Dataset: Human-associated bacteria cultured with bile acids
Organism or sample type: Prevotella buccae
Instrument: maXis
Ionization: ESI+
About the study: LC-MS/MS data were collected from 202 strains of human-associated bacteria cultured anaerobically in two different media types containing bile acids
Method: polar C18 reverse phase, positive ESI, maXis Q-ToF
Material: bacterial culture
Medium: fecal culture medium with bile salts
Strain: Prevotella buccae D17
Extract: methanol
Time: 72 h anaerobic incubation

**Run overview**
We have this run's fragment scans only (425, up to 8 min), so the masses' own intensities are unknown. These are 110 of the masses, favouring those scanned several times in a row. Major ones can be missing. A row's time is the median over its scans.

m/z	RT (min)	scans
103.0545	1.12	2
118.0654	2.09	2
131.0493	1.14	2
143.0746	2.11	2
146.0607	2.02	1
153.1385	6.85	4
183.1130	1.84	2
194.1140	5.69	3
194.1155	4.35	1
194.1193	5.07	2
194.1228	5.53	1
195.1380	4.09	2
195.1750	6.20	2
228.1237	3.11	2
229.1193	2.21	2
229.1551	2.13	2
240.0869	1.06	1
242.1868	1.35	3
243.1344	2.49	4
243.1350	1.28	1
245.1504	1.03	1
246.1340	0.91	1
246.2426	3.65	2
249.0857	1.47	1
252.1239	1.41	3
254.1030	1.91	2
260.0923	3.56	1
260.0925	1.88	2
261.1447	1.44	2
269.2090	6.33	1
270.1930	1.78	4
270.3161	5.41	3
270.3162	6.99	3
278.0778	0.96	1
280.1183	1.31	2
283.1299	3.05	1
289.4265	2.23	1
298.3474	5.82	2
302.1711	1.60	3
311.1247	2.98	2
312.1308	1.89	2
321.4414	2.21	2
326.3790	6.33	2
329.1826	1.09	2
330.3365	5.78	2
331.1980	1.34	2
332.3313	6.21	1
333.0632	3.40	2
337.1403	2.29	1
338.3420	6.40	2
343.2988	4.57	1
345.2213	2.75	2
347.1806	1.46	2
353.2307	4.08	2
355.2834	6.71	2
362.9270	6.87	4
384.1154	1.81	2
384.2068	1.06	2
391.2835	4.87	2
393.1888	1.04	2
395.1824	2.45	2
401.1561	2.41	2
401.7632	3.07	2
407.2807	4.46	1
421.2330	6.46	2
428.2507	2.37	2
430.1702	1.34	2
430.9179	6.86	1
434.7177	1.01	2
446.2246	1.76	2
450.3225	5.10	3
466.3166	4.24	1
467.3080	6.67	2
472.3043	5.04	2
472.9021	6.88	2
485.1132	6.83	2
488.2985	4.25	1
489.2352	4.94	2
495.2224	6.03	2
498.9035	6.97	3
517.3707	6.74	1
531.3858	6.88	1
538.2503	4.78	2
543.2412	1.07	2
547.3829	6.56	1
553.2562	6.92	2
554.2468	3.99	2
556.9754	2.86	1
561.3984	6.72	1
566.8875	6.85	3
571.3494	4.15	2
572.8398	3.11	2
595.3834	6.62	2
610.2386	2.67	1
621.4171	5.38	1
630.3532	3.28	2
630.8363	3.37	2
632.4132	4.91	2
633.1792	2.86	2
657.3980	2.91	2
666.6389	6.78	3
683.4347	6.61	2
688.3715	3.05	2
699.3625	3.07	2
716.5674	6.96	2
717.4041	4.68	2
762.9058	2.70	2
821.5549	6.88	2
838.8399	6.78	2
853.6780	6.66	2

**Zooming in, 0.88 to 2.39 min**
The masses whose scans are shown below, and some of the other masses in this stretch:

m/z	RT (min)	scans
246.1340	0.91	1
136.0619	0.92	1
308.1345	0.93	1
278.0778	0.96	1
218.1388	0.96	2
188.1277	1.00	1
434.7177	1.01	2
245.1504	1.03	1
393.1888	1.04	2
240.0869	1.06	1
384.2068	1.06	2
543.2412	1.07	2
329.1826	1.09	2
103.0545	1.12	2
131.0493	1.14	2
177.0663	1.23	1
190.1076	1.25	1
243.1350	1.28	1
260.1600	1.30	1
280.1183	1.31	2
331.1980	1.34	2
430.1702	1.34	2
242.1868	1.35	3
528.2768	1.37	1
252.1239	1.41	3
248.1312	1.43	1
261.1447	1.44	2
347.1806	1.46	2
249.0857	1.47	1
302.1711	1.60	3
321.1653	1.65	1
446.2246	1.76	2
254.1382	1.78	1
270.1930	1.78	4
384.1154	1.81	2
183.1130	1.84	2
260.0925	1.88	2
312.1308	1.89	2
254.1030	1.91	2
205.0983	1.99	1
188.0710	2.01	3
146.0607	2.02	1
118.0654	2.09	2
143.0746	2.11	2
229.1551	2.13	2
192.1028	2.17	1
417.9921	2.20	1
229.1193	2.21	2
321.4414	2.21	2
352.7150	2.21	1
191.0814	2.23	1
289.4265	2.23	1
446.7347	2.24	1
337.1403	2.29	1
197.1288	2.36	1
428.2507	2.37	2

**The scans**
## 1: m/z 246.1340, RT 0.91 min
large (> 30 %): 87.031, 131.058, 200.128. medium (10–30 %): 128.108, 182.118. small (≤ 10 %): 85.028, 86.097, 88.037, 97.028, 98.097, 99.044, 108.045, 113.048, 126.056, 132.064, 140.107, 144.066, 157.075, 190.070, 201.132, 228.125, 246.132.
Ion formula C11H20NO5+; adduct and structure open. Class: Carboxylic acids and derivatives.
Annotated peaks:
246.132: C11H20NO5+ (precursor)
228.125: C11H18NO4+ (H2O lost)
200.128: C10H18NO3+ (CH2O2 lost)
182.118: C10H16NO2+ (CH2O2 + H2O lost)
144.066: C6H10NO3+ (C5H10O2 lost)
140.107: C8H14NO+ (C3H6O4 lost)
128.108: C7H14NO+ (C4H6O4 lost)
108.045: C6H6NO+
99.044: C5H7O2+ (C6H13NO3 lost)
98.097: C6H12N+ (C5H8O5 lost)
97.028: C5H5O2+ (C6H15NO3 lost)
86.097: C5H12N+ (C6H8O5 lost)
85.028: C4H5O2+ (C7H15NO3 lost)
Ranked candidates for C11H19NO5 [M+H]+:
0.12 CC(C)CC(C(=O)O)N1CC(O)CC1C(=O)O
0.88 other

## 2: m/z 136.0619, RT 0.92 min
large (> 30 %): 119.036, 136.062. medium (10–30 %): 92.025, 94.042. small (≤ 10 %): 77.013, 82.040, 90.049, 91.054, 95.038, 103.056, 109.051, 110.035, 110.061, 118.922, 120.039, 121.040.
Putatively Adenine (C5H5N5, [M+H]+): Nc1ncnc2[nH]cnc12. Compound class: Organoheterocyclic compounds > Imidazopyrimidines.
Annotated peaks:
136.062: C5H6N5+ (precursor)
119.036: C5H3N4+ (NH3 lost)
109.051: C4H5N4+ (HCN lost)
92.025: C4H2N3+ (CH4N2 lost)
82.040: C3H4N3+ (C2H2N2 lost)

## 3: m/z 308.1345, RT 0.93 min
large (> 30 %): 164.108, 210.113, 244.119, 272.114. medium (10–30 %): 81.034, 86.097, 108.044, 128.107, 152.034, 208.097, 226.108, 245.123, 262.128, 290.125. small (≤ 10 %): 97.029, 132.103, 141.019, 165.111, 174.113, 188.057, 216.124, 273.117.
Ion C12H22NO8+, likely [M+H]+ of C12H21NO8; structure open. Class: Carboxylic acids and derivatives.
Annotated peaks:
290.125: C12H20NO7+ (H2O lost)
272.114: C12H18NO6+ (2 H2O lost)
262.128: C11H20NO6+ (CH2O2 lost)
244.119: C11H18NO5+ (CH2O2 + H2O lost)
226.108: C11H16NO4+
216.124: C10H18NO4+ (C2H4O4 lost)
210.113: C11H16NO3+
208.097: C11H14NO3+
174.113: C8H16NO3+ (C4H6O5 lost)
164.108: C10H14NO+
141.019: C6H5O4+
132.103: C6H14NO2+ (C6H8O6 lost)
128.107: C7H14NO+ (C5H8O7 lost)
108.044: C6H6NO+
97.029: C5H5O2+
86.097: C5H12N+
81.034: C5H5O+
Ranked candidates for C12H21NO8 [M+H]+:
0.17 CC(C)CC(NC(=O)C1OC(O)C(O)C(O)C1O)C(=O)O (in silico)
0.04 CC(C)CC(NC(=O)C(O)C(O)C(O)C(O)C=O)C(=O)O (in silico)
0.79 other

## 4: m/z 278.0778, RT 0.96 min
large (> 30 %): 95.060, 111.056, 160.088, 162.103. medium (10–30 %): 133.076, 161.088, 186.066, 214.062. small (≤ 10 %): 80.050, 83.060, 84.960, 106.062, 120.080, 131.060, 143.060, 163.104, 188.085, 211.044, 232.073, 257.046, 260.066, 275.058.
Tentative composition C12H12N3O5+.
Annotated peaks:
232.073: C11H10N3O3+ (CH2O2 lost)
214.062: C11H8N3O2+ (CH2O2 + H2O lost)
186.066: C10H8N3O+ (C2H4O4 lost)
162.103: C9H12N3+ (C3O5 lost)
160.088: C9H10N3+ (C3H2O5 lost)
143.060: C9H7N2+ (C3H5NO5 lost)
133.076: C8H9N2+ (C4H3NO5 lost)
131.060: C8H7N2+ (C4H5NO5 lost)
111.056: C5H7N2O+ (C7H5NO4 lost)
95.060: C5H7N2+ (C7H5NO5 lost)
80.050: C5H6N+ (C7H6N2O5 lost)

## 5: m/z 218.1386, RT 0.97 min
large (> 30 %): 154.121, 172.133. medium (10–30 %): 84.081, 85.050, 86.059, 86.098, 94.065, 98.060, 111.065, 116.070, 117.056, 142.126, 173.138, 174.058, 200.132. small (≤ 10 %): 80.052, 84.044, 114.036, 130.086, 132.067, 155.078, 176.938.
Ion formula C10H20NO4+; adduct and structure open. Class: Carboxylic acids and derivatives.
Annotated peaks:
172.133: C9H18NO2+ (CH2O2 lost)
130.086: C6H12NO2+ (C4H8O2 lost)
116.070: C5H10NO2+ (C5H10O2 lost)
98.060: C5H8NO+ (C5H12O3 lost)
94.065: C6H8N+
84.081: C5H10N+ (C5H10O4 lost)
84.044: C4H6NO+ (C6H14O3 lost)

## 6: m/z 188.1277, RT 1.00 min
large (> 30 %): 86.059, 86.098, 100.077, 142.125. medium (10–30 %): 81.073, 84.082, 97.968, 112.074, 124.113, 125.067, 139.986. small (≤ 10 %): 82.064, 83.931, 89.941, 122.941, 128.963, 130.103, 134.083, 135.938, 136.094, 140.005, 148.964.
Ion C9H18NO3+, likely [M+H]+ of C9H17NO3; structure open.

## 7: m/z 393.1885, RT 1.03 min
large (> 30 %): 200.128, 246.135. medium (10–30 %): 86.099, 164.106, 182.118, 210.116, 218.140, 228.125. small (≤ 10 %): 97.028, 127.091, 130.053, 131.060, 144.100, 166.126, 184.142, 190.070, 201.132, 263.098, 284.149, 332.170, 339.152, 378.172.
Tentative composition C16H29N2O9+. This scan alone may not settle the call.
Annotated peaks:
332.170: C15H26NO7+ (CH3NO2 lost)
284.149: C14H22NO5+ (C2H7NO4 lost)
246.135: C11H20NO5+ (C5H9NO4 lost)
228.125: C11H18NO4+ (C5H11NO5 lost)
218.140: C10H20NO4+ (C6H9NO5 lost)
210.116: C14H14N2+•
200.128: C10H18NO3+ (C6H11NO6 lost)
182.118: C10H16NO2+
131.060: C8H7N2+
97.028: C5H5O2+

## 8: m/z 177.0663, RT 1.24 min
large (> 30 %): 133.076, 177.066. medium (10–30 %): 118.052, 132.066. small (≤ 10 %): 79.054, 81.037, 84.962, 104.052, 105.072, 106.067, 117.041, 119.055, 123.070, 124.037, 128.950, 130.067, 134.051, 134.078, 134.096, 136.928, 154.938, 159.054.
Ion C9H9N2O2+, likely [M+H]+ of C9H8N2O2; structure open.
Annotated peaks:
177.066: C9H9N2O2+ (precursor)
133.076: C8H9N2+ (CO2 lost)
118.052: C7H6N2+•
79.054: C6H7+ (C3H2N2O2 lost)

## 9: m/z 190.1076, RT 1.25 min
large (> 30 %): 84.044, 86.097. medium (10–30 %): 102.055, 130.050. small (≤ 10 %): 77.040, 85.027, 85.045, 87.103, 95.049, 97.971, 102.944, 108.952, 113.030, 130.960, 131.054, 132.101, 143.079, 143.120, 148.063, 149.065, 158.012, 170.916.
Ion formula C8H16NO4+; adduct and structure open. Class: Carboxylic acids and derivatives.
Annotated peaks:
132.101: C6H14NO2+ (C2H2O2 lost)
130.050: C5H8NO3+ (C3H8O lost)
102.055: C4H8NO2+ (C4H8O2 lost)
86.097: C5H12N+ (C3H4O4 lost)
84.044: C4H6NO+ (C4H10O3 lost)

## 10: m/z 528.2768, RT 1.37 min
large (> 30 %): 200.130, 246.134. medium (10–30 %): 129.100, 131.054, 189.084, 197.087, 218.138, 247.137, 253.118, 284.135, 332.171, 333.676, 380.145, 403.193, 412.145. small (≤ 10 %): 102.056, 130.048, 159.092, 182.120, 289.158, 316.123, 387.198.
By mass alone: 159.092 C10H11N2+, 102.056 C4H8NO2+.

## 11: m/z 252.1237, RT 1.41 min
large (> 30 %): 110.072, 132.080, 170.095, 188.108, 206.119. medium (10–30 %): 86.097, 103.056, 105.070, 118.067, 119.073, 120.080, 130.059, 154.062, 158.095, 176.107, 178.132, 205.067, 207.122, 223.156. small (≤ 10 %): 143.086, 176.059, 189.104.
Ion C13H18NO4+, likely [M+H]+ of C13H17NO4; structure open. Class: Carboxylic acids and derivatives.
Annotated peaks:
206.119: C12H16NO2+ (CH2O2 lost)
188.108: C12H14NO+ (CH2O2 + H2O lost)
176.107: C11H14NO+ (C2H4O3 lost)
143.086: C11H11+ (C2H7NO4 lost)
132.080: C9H10N+ (C4H8O4 lost)
120.080: C8H10N+ (C5H8O4 lost)
119.073: C8H9N+•
105.070: C8H9+ (C5H9NO4 lost)
86.097: C5H12N+ (C8H6O4 lost)
Ranked candidates for C13H17NO4 [M+H]+:
0.07 O=C(O)C1CC(O)CN1CC(O)c1ccccc1
0.03 O=C(O)C(Cc1ccccc1)NCC(O)C1CO1 (in silico)
0.90 other

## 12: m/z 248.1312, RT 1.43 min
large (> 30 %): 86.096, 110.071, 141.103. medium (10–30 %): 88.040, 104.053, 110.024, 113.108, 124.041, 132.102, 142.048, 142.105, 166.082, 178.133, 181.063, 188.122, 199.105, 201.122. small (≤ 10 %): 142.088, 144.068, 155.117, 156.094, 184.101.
Tentative composition C11H22NO3S+. Some main peaks are unassigned, so the spectrum may be mixed.

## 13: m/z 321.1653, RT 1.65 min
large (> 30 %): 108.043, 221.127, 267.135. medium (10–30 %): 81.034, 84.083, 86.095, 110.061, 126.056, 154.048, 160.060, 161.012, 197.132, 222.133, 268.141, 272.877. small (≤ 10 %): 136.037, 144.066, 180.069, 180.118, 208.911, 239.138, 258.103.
Precursor loses 3 H2O to 267.135. By mass alone: 144.066 C6H10NO3+, 126.056 C6H8NO2+, 110.061 C6H8NO+. Tentative formulas, best first: C13H25N2O7+ 0.15.

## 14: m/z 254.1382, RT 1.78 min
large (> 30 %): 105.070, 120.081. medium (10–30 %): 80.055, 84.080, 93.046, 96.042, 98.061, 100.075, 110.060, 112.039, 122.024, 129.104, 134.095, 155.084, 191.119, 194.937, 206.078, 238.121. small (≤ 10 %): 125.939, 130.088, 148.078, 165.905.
Tentative composition C13H20NO4+.
Annotated peaks:
238.121: C13H18O4+•
122.024: C6H4NO2+ (C7H16O2 lost)
120.081: C8H10N+ (C5H10O4 lost)
112.039: C5H6NO2+ (C8H14O2 lost)
110.060: C6H8NO+ (C7H12O3 lost)
105.070: C8H9+ (C5H11NO4 lost)
100.075: C5H10NO+ (C8H10O3 lost)
98.061: C5H8NO+ (C8H12O3 lost)
84.080: C5H10N+ (C8H10O4 lost)

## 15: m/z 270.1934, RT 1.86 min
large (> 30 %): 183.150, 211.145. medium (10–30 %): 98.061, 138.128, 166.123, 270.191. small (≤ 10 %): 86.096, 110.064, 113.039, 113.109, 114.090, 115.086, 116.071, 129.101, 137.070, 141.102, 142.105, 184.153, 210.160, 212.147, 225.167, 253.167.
Ion C12H24N5O2+, likely [M+H]+ of C12H23N5O2; structure open. Class: Carboxylic acids and derivatives.
Annotated peaks:
270.191: C12H24N5O2+ (precursor)
211.145: C11H19N2O2+ (CH5N3 lost)
183.150: C10H19N2O+ (C2H5N3O lost)
166.123: C10H16NO+ (C2H8N4O lost)
141.102: C7H13N2O+ (C5H11N3O lost)
138.128: C9H16N+ (C3H8N4O2 lost)
98.061: C5H8NO+ (C7H16N4O lost)
Ranked candidates for C12H23N5O2 [M+H]+:
0.44 cyclo(L-Leu-Arg), CC(C)CC1NC(=O)C(CCCNC(=N)N)NC1=O
0.07 CCC(C)C1NC(=O)C(CCCNC(=N)N)NC1=O (in silico)
0.49 other

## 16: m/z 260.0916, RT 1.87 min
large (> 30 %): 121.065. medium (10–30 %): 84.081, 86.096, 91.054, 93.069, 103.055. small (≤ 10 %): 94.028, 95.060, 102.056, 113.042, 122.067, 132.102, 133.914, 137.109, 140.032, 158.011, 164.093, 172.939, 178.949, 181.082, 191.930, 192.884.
Ion formula C14H14NO4+; adduct and structure open.
Annotated peaks:
121.065: C8H9O+ (C6H5NO3 lost)
103.055: C8H7+ (C6H7NO4 lost)
102.056: C4H8NO2+ (C10H6O2 lost)
93.069: C7H9+ (C7H5NO4 lost)
91.054: C7H7+ (C7H7NO4 lost)

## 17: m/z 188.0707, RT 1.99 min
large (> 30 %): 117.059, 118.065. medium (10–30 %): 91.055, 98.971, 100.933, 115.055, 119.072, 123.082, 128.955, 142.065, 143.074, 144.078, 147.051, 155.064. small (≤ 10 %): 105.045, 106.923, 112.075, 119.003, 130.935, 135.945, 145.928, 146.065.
Ion formula C11H10NO2+; adduct and structure open.
Annotated peaks:
143.074: C10H9N+•
142.065: C10H8N+ (CH2O2 lost)
119.072: C8H9N+•
118.065: C8H8N+ (C3H2O2 lost)
115.055: C9H7+ (C2H3NO2 lost)
91.055: C7H7+ (C4H3NO2 lost)

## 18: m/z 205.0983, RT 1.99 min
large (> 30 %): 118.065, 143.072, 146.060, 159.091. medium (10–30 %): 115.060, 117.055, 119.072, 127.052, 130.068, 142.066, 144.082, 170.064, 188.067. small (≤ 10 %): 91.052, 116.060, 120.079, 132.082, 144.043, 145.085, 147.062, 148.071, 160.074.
[M+H]+ of C11H12N2O2, probably Tryptophan, NC(Cc1c[nH]c2ccccc12)C(=O)O. Class: Indoles and derivatives. This scan alone may not settle the call.
Annotated peaks:
159.091: C10H11N2+ tryptophan immonium
146.060: C9H8NO+ (C2H5NO lost)
142.066: C10H8N+ (CH5NO2 lost)
132.082: C9H10N+ (C2H3NO2 lost)
118.065: C8H8N+ (C3H5NO2 lost)
Ranked candidates for C11H12N2O2 [M+H]+:
0.79 Tryptophan, NC(Cc1c[nH]c2ccccc12)C(=O)O
0.21 other

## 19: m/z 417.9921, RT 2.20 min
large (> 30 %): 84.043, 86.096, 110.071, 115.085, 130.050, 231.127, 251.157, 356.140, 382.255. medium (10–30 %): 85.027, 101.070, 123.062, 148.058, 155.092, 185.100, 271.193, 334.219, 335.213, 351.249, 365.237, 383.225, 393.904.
By mass alone: 155.092 C6H11N4O+, 130.050 C5H8NO3+, 110.071 C5H8N3+, 86.096 C5H12N+. Commonly read as 110.071 (histidine immonium), 86.096 (leucine or isoleucine immonium), though other structures fit.

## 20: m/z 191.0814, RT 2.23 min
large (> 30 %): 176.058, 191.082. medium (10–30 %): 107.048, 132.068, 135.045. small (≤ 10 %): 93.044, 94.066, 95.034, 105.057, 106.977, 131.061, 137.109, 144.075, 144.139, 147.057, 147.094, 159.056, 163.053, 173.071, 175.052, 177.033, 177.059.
Ion formula C10H11N2O2+; adduct and structure open.
Annotated peaks:
191.082: C10H11N2O2+ (precursor)
176.058: C9H8N2O2+•
173.071: C10H9N2O+ (H2O lost)
147.057: C8H7N2O+ (C2H4O lost)
135.045: C8H7O2+ (C2H4N2 lost)
132.068: C8H8N2+•
131.061: C8H7N2+ (C2H4O2 lost)

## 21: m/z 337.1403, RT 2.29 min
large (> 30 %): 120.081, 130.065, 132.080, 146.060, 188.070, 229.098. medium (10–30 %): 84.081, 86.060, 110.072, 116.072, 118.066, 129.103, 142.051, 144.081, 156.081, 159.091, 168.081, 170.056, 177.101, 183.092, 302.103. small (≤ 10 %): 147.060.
Ion C16H21N2O6+, likely [M+H]+ of C16H20N2O6; structure open.
Annotated peaks:
302.103: C16H16NO5+ (H2O + NH3 lost)
229.098: C13H13N2O2+ (C3H8O4 lost)
183.092: C12H11N2+ (C4H10O6 lost)
168.081: C12H10N+ (C4H11NO6 lost)
156.081: C11H10N+ (C5H11NO6 lost)
146.060: C9H8NO+ (C7H13NO5 lost)
144.081: C10H10N+ (C6H11NO6 lost)
142.051: C6H8NO3+ (C10H13NO3 lost)
130.065: C9H8N+
129.103: C6H13N2O+
120.081: C8H10N+
118.066: C8H8N+
116.072: C5H10NO2+
86.060: C4H8NO+
84.081: C5H10N+
Ranked candidates for C16H20N2O6 [M+H]+:
0.11 NC(Cc1cn(C2OCC(O)C(O)C2O)c2ccccc12)C(=O)O
0.09 NC(Cc1cn(C2OC(CO)C(O)C2O)c2ccccc12)C(=O)O (in silico)
0.08 O=C(O)C1Cc2c([nH]c3ccccc23)C(C(O)C(O)C(O)CO)N1
0.07 NC(Cc1c(C2OCC(O)C(O)C2O)[nH]c2ccccc12)C(=O)O
0.65 other

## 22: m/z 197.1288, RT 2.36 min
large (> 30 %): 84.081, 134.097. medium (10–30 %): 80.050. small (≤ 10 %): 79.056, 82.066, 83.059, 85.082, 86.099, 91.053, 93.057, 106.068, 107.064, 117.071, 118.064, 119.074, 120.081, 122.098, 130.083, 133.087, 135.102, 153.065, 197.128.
Tentatively alpha-Amino-1H-pyrrole-1-hexanoic acid, NC(CCCCn1cccc1)C(=O)O (C10H16N2O2, [M+H]+).
Annotated peaks:
197.128: C10H17N2O2+ (precursor)
134.097: C9H12N+ (CH5NO2 lost)
120.081: C8H10N+ (C2H7NO2 lost)
84.081: C5H10N+ (C5H7NO2 lost)
82.066: C5H8N+ (C5H9NO2 lost)
80.050: C5H6N+ (C5H11NO2 lost)
Ranked candidates for C10H16N2O2 [M+H]+:
0.58 alpha-Amino-1H-pyrrole-1-hexanoic acid, NC(CCCCn1cccc1)C(=O)O
0.05 2-amino-6-(1H-pyrrol-2-yl)hexanoic acid, NC(CCCCc1ccc[nH]1)C(=O)O
0.37 other

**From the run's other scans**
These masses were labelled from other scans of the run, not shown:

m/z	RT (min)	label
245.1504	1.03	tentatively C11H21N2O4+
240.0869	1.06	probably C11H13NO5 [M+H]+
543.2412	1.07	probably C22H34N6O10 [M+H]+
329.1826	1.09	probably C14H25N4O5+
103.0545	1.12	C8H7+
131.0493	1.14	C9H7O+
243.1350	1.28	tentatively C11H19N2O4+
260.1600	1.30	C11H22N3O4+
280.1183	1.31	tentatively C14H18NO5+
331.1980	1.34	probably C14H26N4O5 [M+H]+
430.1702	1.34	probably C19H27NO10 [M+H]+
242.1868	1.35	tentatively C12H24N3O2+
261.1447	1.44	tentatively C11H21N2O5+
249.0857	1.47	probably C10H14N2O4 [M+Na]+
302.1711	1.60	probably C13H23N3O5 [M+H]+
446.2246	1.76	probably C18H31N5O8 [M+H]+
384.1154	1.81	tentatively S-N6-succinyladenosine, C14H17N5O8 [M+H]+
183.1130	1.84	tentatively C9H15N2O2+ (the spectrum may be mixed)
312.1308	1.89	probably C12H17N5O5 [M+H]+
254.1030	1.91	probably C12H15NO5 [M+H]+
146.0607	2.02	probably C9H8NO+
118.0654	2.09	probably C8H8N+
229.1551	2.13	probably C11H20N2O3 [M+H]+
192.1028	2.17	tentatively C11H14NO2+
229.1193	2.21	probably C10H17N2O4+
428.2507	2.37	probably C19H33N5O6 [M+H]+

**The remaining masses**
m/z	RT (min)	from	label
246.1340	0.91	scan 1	C11H20NO5+
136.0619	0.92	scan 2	putatively Adenine, C5H5N5 [M+H]+
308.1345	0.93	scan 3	probably C12H21NO8 [M+H]+
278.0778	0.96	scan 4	tentatively C12H12N3O5+
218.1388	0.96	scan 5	C10H20NO4+
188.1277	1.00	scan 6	probably C9H17NO3 [M+H]+
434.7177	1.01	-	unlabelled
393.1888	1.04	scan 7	tentatively C16H29N2O9+
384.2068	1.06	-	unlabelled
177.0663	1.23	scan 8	probably C9H8N2O2 [M+H]+
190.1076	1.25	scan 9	C8H16NO4+
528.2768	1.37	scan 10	unlabelled
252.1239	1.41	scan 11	probably C13H17NO4 [M+H]+
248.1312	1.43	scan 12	tentatively C11H22NO3S+ (the spectrum may be mixed)
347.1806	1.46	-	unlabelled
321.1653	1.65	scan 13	unlabelled
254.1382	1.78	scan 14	tentatively C13H20NO4+
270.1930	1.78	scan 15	probably C12H23N5O2 [M+H]+
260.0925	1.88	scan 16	C14H14NO4+
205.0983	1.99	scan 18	likely Tryptophan, C11H12N2O2 [M+H]+
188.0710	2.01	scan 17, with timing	probably [M+H-NH3]+ of the molecule that gives 205.0983 (likely Tryptophan)
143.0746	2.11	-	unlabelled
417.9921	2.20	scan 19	unlabelled
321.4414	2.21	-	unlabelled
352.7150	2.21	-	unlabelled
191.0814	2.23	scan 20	C10H11N2O2+
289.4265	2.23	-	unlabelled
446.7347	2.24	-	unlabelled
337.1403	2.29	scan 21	probably C16H20N2O6 [M+H]+
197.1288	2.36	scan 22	tentatively alpha-Amino-1H-pyrrole-1-hexanoic acid, C10H16N2O2 [M+H]+

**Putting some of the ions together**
- At 1.99 min, 2 masses probably come from one molecule, likely Tryptophan (C11H12N2O2): 205.0983 [M+H]+ and 188.0710 [M+H-NH3]+.